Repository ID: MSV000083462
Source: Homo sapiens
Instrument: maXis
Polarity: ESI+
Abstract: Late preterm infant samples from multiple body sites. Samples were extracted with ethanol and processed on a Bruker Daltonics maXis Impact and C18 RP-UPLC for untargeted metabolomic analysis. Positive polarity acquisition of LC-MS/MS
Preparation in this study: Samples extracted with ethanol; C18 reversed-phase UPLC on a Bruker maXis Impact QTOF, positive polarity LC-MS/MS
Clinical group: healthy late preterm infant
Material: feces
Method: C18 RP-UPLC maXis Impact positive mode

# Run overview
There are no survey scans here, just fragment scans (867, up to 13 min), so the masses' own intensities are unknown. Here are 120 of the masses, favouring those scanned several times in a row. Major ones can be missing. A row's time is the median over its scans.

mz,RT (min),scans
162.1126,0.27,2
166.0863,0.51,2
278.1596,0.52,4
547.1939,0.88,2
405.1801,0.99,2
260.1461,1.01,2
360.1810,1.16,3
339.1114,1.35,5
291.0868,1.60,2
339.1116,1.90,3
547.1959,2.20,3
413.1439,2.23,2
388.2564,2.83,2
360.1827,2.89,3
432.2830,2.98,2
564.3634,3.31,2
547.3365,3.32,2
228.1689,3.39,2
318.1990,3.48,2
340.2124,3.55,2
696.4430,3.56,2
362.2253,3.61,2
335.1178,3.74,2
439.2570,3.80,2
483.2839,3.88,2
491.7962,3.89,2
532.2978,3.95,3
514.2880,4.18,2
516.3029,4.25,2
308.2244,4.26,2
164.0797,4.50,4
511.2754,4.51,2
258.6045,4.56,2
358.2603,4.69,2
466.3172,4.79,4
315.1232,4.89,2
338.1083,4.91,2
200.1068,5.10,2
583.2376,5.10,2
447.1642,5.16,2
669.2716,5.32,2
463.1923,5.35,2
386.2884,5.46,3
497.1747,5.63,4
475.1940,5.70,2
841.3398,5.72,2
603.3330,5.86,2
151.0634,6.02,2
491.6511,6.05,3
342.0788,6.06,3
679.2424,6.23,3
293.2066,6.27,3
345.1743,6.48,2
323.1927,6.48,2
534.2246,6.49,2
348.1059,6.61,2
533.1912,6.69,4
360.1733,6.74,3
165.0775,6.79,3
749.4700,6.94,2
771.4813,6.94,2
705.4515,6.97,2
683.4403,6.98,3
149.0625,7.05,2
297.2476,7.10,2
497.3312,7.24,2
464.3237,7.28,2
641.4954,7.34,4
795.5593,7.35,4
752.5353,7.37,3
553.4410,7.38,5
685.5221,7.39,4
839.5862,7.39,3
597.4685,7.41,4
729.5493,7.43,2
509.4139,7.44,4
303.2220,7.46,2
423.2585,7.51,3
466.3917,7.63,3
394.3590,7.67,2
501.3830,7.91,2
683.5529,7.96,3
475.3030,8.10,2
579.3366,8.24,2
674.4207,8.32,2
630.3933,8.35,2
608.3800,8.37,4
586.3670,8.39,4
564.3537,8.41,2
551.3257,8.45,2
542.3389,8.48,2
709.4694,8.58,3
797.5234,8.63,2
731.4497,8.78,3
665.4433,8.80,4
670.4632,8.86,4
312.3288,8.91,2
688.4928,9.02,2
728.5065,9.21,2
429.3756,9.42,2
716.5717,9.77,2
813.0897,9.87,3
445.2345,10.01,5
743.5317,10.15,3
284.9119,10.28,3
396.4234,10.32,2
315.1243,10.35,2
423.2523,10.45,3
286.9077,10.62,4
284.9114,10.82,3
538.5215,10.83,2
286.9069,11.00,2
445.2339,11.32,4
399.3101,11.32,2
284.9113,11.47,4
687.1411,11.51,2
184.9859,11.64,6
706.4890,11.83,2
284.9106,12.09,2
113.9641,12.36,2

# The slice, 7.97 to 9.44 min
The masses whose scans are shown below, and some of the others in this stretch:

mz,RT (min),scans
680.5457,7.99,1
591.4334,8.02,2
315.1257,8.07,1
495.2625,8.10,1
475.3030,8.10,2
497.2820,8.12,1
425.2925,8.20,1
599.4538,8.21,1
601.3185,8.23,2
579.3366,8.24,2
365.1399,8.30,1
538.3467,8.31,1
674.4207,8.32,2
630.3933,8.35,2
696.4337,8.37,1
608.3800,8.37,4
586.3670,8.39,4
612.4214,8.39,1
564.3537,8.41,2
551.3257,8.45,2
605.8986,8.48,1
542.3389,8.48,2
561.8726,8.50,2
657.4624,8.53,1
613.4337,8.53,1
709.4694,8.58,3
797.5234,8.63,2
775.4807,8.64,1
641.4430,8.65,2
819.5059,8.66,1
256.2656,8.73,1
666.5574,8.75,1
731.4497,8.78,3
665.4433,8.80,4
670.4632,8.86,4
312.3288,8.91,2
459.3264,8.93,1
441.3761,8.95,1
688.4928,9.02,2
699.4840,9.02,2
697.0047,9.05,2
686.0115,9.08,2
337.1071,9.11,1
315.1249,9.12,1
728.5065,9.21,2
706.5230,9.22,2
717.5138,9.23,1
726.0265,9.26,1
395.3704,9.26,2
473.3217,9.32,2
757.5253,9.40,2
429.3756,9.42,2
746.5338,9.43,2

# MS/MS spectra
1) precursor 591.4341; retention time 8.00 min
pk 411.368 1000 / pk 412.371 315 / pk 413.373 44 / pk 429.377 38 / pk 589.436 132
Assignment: Best ion formula, uncertain: C35H59O7+. A better scan would help confirm this. Confidence 0.67.
Ranked candidates for C35H58O7 [M+H]+: CCC(CCC(C)C1CCC2C3C(=O)C=C4CC(OC5OC(CO)C(O)C(O)C5O)CCC4(C)C3CCC12C)C(C)C, p=0.18; not listed, p=0.82
Fragment ions: 411.368 C29H47O+

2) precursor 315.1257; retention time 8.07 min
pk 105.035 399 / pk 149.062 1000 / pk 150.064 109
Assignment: Likely Diethylene glycol dibenzoate, O=C(OCCOCCOC(=O)c1ccccc1)c1ccccc1 or a close isomer (C18H18O5, [M+H]+). Confidence 0.89.
Ranked candidates for C18H18O5 [M+H]+: Diethylene glycol dibenzoate, O=C(OCCOCCOC(=O)c1ccccc1)c1ccccc1, p=0.45; not listed, p=0.55
Fragment ions: 149.062 C9H9O2+; 105.035 C7H5O+

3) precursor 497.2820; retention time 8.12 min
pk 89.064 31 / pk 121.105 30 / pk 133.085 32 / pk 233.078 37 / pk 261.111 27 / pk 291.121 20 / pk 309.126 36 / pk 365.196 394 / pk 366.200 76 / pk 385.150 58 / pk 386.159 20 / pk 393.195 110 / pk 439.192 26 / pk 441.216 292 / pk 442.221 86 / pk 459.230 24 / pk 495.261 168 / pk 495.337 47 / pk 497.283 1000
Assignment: C24H41N4O5S+; most likely C24H40N4O5S as [M+H]+. No structure assigned. A better scan would help confirm this. Confidence 0.75.
Ranked candidates for C24H40N4O5S [M+H]+: Cc1c(C)c(S(=O)(=O)NC(N)=NCCCC(N)C(=O)OC(C)(C)C)c(C)c2c1OC(C)(C)CC2, p=0.35; Cc1c(C)c(S(=O)(=O)NC(N)=NCCCCNC(=O)OC(C)(C)C)c(C)c2c1OC(C)(C)CC2, p=0.04; not listed, p=0.61
Fragment ions: 497.283 C24H41N4O5S+ (precursor); 441.216 C20H33N4O5S+; 393.195 C19H29N4O3S+; 365.196 C21H25N4O2+; 291.121 C16H19O5+; 261.111 C15H17O4+; 233.078 C12H13N2OS+

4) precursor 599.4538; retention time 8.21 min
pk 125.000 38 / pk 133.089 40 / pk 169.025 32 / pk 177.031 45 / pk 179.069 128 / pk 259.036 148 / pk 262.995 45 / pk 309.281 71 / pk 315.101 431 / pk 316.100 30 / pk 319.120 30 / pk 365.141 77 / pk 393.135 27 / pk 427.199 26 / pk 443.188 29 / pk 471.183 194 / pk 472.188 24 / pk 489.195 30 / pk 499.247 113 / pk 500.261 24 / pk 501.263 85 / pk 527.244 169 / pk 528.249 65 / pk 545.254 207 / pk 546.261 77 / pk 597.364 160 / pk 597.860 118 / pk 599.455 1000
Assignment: Best ion formula, uncertain: C32H64NaO8+. This ion alone may not settle the call.

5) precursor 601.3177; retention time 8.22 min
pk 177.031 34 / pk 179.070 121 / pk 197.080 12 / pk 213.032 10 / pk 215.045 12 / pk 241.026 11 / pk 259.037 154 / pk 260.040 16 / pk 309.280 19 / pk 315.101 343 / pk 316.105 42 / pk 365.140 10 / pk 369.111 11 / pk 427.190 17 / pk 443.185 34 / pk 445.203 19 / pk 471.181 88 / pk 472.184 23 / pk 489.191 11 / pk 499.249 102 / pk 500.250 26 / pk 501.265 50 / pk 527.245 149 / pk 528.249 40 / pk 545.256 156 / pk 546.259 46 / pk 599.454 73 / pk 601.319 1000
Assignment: C28H51NaO10P+; most likely C28H51O10P as [M+Na]+. No structure assigned. A better scan would help confirm this. Confidence 0.77.
Fragment ions: 601.319 C28H51NaO10P+ (precursor); 545.256 C24H43NaO10P+; 527.245 C24H41NaO9P+; 471.181 C20H33NaO9P+

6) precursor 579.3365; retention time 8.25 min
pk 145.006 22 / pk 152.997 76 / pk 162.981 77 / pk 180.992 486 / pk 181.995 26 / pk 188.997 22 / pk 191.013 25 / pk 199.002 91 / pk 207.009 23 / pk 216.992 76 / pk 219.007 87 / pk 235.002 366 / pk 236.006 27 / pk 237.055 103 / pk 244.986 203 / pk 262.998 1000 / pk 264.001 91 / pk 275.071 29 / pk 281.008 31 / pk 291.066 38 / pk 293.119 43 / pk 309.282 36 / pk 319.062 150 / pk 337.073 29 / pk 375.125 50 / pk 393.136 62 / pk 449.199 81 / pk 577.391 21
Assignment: Comes out with scan 5, and together they fit one molecule, C28H51O10P, as [M+Na]+ there and [M+H]+ here. The ion is then C28H52O10P+.

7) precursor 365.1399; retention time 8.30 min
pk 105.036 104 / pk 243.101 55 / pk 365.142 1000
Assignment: Best ion formula, uncertain: C20H22NaO5+. A better scan would help confirm this.

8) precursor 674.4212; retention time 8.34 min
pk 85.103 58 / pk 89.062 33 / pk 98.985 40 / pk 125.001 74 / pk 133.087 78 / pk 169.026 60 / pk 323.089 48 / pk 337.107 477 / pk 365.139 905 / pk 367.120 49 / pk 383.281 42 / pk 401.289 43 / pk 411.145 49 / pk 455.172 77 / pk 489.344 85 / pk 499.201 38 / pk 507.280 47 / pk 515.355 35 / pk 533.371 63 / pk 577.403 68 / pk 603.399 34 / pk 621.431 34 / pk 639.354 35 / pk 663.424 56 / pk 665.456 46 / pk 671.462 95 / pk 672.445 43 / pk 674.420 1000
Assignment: Small ions: 85.103 C6H13+. Tentative formulas, best first: C38H61NO7P+ 0.10. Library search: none.

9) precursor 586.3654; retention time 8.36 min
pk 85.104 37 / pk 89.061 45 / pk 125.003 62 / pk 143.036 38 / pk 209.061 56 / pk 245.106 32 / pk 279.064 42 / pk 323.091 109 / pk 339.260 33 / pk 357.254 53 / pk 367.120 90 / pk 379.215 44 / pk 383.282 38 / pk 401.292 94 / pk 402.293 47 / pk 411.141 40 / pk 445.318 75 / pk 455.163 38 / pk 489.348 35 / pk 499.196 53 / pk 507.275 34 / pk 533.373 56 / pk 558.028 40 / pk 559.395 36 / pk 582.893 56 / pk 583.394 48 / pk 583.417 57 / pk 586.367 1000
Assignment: Losses from the precursor: C8H13NO5 to 383.282. Small ions: 89.061 C4H9O2+. Commonly read as 89.061 (polyethylene glycol unit), though other structures fit. No formula scored well. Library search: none.

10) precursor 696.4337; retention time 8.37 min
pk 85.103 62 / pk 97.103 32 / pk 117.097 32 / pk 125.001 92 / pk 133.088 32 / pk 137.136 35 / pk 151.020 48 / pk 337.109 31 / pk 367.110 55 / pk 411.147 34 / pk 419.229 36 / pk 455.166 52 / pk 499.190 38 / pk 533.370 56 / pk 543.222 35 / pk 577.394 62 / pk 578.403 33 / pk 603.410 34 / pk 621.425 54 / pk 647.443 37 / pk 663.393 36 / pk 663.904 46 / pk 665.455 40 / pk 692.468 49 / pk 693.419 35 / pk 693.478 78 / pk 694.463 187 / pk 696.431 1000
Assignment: Small ions: 97.103 C7H13+, 85.103 C6H13+. No formula scored well. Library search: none.

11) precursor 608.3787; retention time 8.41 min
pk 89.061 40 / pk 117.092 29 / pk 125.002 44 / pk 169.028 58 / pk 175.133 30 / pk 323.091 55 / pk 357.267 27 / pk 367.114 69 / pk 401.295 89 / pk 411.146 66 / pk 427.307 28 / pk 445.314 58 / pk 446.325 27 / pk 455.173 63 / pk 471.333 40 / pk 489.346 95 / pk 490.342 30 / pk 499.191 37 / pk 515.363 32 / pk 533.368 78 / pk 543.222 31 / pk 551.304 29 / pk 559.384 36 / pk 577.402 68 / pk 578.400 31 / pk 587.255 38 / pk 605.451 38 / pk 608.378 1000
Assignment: Losses from the precursor: C6H10O5 to 446.325. Small ions: 89.061 C4H9O2+. Commonly read as 89.061 (polyethylene glycol unit), though other structures fit. No formula scored well. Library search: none.

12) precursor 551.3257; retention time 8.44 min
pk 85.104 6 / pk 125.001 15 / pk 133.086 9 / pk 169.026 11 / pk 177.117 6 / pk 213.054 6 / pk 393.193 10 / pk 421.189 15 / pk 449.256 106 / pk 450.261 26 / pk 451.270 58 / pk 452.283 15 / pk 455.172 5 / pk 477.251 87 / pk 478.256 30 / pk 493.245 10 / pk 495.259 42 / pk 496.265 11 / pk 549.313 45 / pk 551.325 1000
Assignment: C33H44FN2O4+; most likely C33H43FN2O4 as [M+H]+. No structure assigned. A better scan would help confirm this. Confidence 0.70.
Ranked candidates for C33H43FN2O4 [M+H]+: Cc1nc2c(cc(C3CCC(C)(C)CC3)n2C)c(-c2cc(F)c3c(c2C)CCCO3)c1C(OC(C)(C)C)C(=O)O, p=0.27; not listed, p=0.73
Fragment ions: 551.325 C33H44FN2O4+ (precursor); 477.251 C30H34FO4+; 452.283 C28H38NO4+; 169.026 C6H5N2O4+

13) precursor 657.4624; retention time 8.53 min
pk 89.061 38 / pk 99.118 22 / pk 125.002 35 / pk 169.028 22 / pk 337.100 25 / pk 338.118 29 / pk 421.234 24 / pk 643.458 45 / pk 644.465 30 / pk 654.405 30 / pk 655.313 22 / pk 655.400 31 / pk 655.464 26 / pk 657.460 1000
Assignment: Best ion formula, uncertain: C34H66NaO10+. A better scan would help confirm this.

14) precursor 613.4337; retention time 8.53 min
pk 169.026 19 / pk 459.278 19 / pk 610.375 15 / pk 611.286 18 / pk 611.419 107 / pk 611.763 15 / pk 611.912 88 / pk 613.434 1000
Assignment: Best ion formula, uncertain: C32H62NaO9+. This ion alone may not settle the call.

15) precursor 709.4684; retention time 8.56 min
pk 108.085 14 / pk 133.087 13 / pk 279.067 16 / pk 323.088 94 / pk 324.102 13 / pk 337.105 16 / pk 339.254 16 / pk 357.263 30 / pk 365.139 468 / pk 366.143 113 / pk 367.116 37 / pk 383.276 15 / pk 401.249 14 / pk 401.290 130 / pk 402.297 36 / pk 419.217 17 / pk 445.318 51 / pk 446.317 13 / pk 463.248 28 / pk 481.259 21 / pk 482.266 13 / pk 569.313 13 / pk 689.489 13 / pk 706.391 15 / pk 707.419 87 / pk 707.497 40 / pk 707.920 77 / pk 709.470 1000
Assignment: Tentative formulas, best first: C43H65O8+ 0.09. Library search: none.

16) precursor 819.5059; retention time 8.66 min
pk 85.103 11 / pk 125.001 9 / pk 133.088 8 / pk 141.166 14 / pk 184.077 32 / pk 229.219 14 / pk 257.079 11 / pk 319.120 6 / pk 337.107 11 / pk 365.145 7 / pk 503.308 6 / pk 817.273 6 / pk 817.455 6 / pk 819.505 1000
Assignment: Small ions: 141.166 C10H21+, 85.103 C6H13+. No formula scored well. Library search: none.

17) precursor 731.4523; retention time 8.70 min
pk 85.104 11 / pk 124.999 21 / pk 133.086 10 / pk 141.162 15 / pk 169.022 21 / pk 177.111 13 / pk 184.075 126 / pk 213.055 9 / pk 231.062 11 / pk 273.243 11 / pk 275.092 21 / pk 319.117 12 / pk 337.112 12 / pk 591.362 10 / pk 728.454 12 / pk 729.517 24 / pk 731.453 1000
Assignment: Small ions: 141.162 C10H21+. Tentative formulas, best first: C38H68O11P+ 0.10. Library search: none.

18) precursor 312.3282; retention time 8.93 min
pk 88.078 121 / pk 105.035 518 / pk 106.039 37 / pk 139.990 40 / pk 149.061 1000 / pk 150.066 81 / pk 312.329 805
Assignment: The ion is C20H42NO+. A better scan would help confirm this.

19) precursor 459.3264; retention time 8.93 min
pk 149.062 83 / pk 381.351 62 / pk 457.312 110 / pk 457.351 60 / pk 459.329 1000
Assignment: Best ion formula, uncertain: C30H44NaO2+. This ion alone may not settle the call.

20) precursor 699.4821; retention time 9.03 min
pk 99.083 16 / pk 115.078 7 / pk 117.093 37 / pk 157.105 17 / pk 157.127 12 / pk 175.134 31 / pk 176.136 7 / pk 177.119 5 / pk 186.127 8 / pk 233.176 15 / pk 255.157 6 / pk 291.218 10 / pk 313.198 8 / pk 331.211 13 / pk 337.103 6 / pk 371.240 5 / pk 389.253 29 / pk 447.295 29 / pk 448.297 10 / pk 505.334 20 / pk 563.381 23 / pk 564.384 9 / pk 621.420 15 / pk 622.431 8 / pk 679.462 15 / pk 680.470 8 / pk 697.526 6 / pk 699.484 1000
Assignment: Best ion formula, uncertain: C38H69NO8P+. What was isolated is the M+1 isotope of that ion. Confidence 0.52.

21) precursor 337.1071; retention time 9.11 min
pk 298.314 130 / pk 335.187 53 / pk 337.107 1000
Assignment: Best ion formula, uncertain: C18H18NaO5+. A better scan would help confirm this.

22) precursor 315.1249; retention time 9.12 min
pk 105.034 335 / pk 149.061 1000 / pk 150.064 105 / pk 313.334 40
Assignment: Likely Diethylene glycol dibenzoate, O=C(OCCOCCOC(=O)c1ccccc1)c1ccccc1 or a close isomer (C18H18O5, [M+H]+). Confidence 0.89.
Ranked candidates for C18H18O5 [M+H]+: Diethylene glycol dibenzoate, O=C(OCCOCCOC(=O)c1ccccc1)c1ccccc1, p=0.45; not listed, p=0.55
Fragment ions: 149.061 C9H9O2+; 105.034 C7H5O+

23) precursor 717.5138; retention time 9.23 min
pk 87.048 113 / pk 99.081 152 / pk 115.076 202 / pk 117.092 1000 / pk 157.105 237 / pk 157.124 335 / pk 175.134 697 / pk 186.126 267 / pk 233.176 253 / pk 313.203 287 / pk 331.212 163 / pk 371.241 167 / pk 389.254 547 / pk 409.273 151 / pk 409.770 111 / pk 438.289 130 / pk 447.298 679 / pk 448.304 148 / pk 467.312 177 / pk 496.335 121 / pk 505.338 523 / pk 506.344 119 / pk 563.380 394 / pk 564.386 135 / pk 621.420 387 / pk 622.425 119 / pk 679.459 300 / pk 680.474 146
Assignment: Tentative formulas, best first: C39H74O9P+ 0.13. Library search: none.

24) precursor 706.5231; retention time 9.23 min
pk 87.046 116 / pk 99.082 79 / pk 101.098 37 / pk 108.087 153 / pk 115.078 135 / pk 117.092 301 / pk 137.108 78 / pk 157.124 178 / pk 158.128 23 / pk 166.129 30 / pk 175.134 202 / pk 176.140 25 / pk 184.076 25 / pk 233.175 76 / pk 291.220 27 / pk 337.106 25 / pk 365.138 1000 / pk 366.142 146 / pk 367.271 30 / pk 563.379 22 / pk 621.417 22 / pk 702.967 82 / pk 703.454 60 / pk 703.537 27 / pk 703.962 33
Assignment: Small ions: 137.108 C8H13N2+, 115.078 C6H11O2+, 87.046 C4H7O2+. No formula scored well. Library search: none.

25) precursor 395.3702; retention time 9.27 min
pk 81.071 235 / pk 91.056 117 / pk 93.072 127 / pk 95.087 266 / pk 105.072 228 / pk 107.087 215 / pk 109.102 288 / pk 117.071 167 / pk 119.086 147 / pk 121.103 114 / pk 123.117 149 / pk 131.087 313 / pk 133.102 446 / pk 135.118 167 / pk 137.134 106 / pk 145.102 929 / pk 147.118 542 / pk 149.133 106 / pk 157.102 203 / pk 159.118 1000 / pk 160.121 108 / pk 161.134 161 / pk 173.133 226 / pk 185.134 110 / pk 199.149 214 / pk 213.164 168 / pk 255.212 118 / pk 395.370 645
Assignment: C29H47+; most likely C29H50O2 as [M+H-2H2O]+. No structure assigned. Confidence 0.90. Class: Steroids and steroid derivatives.
Fragment ions: 395.370 C29H47+ (precursor); 255.212 C19H27+; 213.164 C16H21+; 199.149 C15H19+; 185.134 C14H17+; 173.133 C13H17+; 161.134 C12H17+; 159.118 C12H15+; 157.102 C12H13+; 149.133 C11H17+; 147.118 C11H15+; 145.102 C11H13+; 137.134 C10H17+; 135.118 C10H15+; 133.102 C10H13+; 131.087 C10H11+; 123.117 C9H15+; 121.103 C9H13+; 119.086 C9H11+; 117.071 C9H9+; 109.102 C8H13+; 107.087 C8H11+; 105.072 C8H9+; 95.087 C7H11+; 93.072 C7H9+; 91.056 C7H7+; 81.071 C6H9+

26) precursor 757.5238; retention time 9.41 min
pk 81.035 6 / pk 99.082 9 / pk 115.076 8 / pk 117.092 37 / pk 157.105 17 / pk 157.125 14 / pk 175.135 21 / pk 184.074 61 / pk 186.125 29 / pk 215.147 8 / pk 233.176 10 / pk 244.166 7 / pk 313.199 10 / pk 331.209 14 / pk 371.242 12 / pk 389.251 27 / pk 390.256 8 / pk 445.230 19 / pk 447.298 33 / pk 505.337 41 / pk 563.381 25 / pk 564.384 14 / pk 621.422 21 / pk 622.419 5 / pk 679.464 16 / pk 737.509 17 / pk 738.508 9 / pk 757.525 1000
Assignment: Best ion formula, uncertain: C42H75N2NaO6P+. This ion alone may not settle the call. Confidence 0.82.
Fragment ions: 757.525 C42H75N2NaO6P+ (precursor); 244.166 C14H23NNaO+; 186.125 C11H17NNa+; 157.125 C9H17O2+; 117.092 C6H13O2+; 115.076 C6H11O2+; 99.082 C6H11O+; 81.035 C5H5O+

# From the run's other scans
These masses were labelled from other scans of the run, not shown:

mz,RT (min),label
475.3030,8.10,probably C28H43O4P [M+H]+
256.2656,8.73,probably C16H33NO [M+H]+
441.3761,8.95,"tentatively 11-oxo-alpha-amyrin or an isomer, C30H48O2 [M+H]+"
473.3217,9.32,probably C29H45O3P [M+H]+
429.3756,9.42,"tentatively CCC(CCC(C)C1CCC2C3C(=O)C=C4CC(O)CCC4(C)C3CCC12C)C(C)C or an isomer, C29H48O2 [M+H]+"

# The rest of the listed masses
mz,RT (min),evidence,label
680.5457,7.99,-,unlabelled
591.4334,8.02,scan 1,tentatively C35H59O7+
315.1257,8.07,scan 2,"likely Diethylene glycol dibenzoate or an isomer, C18H18O5 [M+H]+, usually a lab contaminant"
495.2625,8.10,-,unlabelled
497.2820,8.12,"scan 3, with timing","probably C24H40N4O5S [M+H]+, though it may just be [M+Na]+ of the molecule that gives 475.3030 (C28H43O4P)"
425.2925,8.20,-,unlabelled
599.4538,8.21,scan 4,tentatively C32H64NaO8+
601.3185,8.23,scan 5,probably C28H51O10P [M+Na]+
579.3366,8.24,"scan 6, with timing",probably [M+H]+ of the molecule that gives 601.3185 (C28H51O10P)
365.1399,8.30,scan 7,tentatively C20H22NaO5+
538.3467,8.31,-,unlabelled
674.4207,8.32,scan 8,unlabelled
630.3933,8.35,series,"probably a PEG-type polymer or detergent, in a series 44.026 Da apart in neutral mass"
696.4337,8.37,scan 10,unlabelled
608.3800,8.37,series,"probably a PEG-type polymer or detergent, in a series 44.026 Da apart in neutral mass"
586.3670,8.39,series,"probably a PEG-type polymer or detergent, in a series 44.026 Da apart in neutral mass"
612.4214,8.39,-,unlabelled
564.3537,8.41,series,"probably a PEG-type polymer or detergent, in a series 44.026 Da apart in neutral mass"
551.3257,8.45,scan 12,probably C33H43FN2O4 [M+H]+
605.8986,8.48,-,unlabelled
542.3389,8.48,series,"probably a PEG-type polymer or detergent, in a series 44.026 Da apart in neutral mass"
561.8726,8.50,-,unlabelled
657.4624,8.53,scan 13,tentatively C34H66NaO10+
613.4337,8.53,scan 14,tentatively C32H62NaO9+
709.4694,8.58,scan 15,unlabelled
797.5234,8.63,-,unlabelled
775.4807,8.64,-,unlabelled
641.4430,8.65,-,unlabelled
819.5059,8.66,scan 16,unlabelled
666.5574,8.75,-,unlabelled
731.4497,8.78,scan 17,unlabelled
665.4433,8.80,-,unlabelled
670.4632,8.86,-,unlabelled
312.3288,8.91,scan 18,probably C20H42NO+
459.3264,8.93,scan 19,tentatively C30H44NaO2+
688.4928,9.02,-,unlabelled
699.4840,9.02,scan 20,perhaps an isotope peak of C38H69NO8P+
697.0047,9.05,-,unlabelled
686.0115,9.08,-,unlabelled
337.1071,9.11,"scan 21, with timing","probably [M+Na]+ of the molecule that gives 315.1249 (likely Diethylene glycol dibenzoate or an isomer), usually a lab contaminant"
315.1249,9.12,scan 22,"likely Diethylene glycol dibenzoate or an isomer, C18H18O5 [M+H]+, usually a lab contaminant"
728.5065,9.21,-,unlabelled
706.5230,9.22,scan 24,unlabelled
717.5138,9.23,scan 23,unlabelled
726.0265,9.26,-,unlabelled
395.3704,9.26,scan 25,probably C29H50O2 [M+H-2H2O]+
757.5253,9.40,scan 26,tentatively C42H75N2NaO6P+
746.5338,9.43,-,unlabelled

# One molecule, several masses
- At 8.23 min, 2 masses probably come from one molecule, C28H51O10P: 601.3185 [M+Na]+ and 579.3366 [M+H]+.
- At 9.12 min, 2 masses probably come from one molecule, likely Diethylene glycol dibenzoate or an isomer (C18H18O5), usually a lab contaminant: 315.1249 [M+H]+ and 337.1071 [M+Na]+.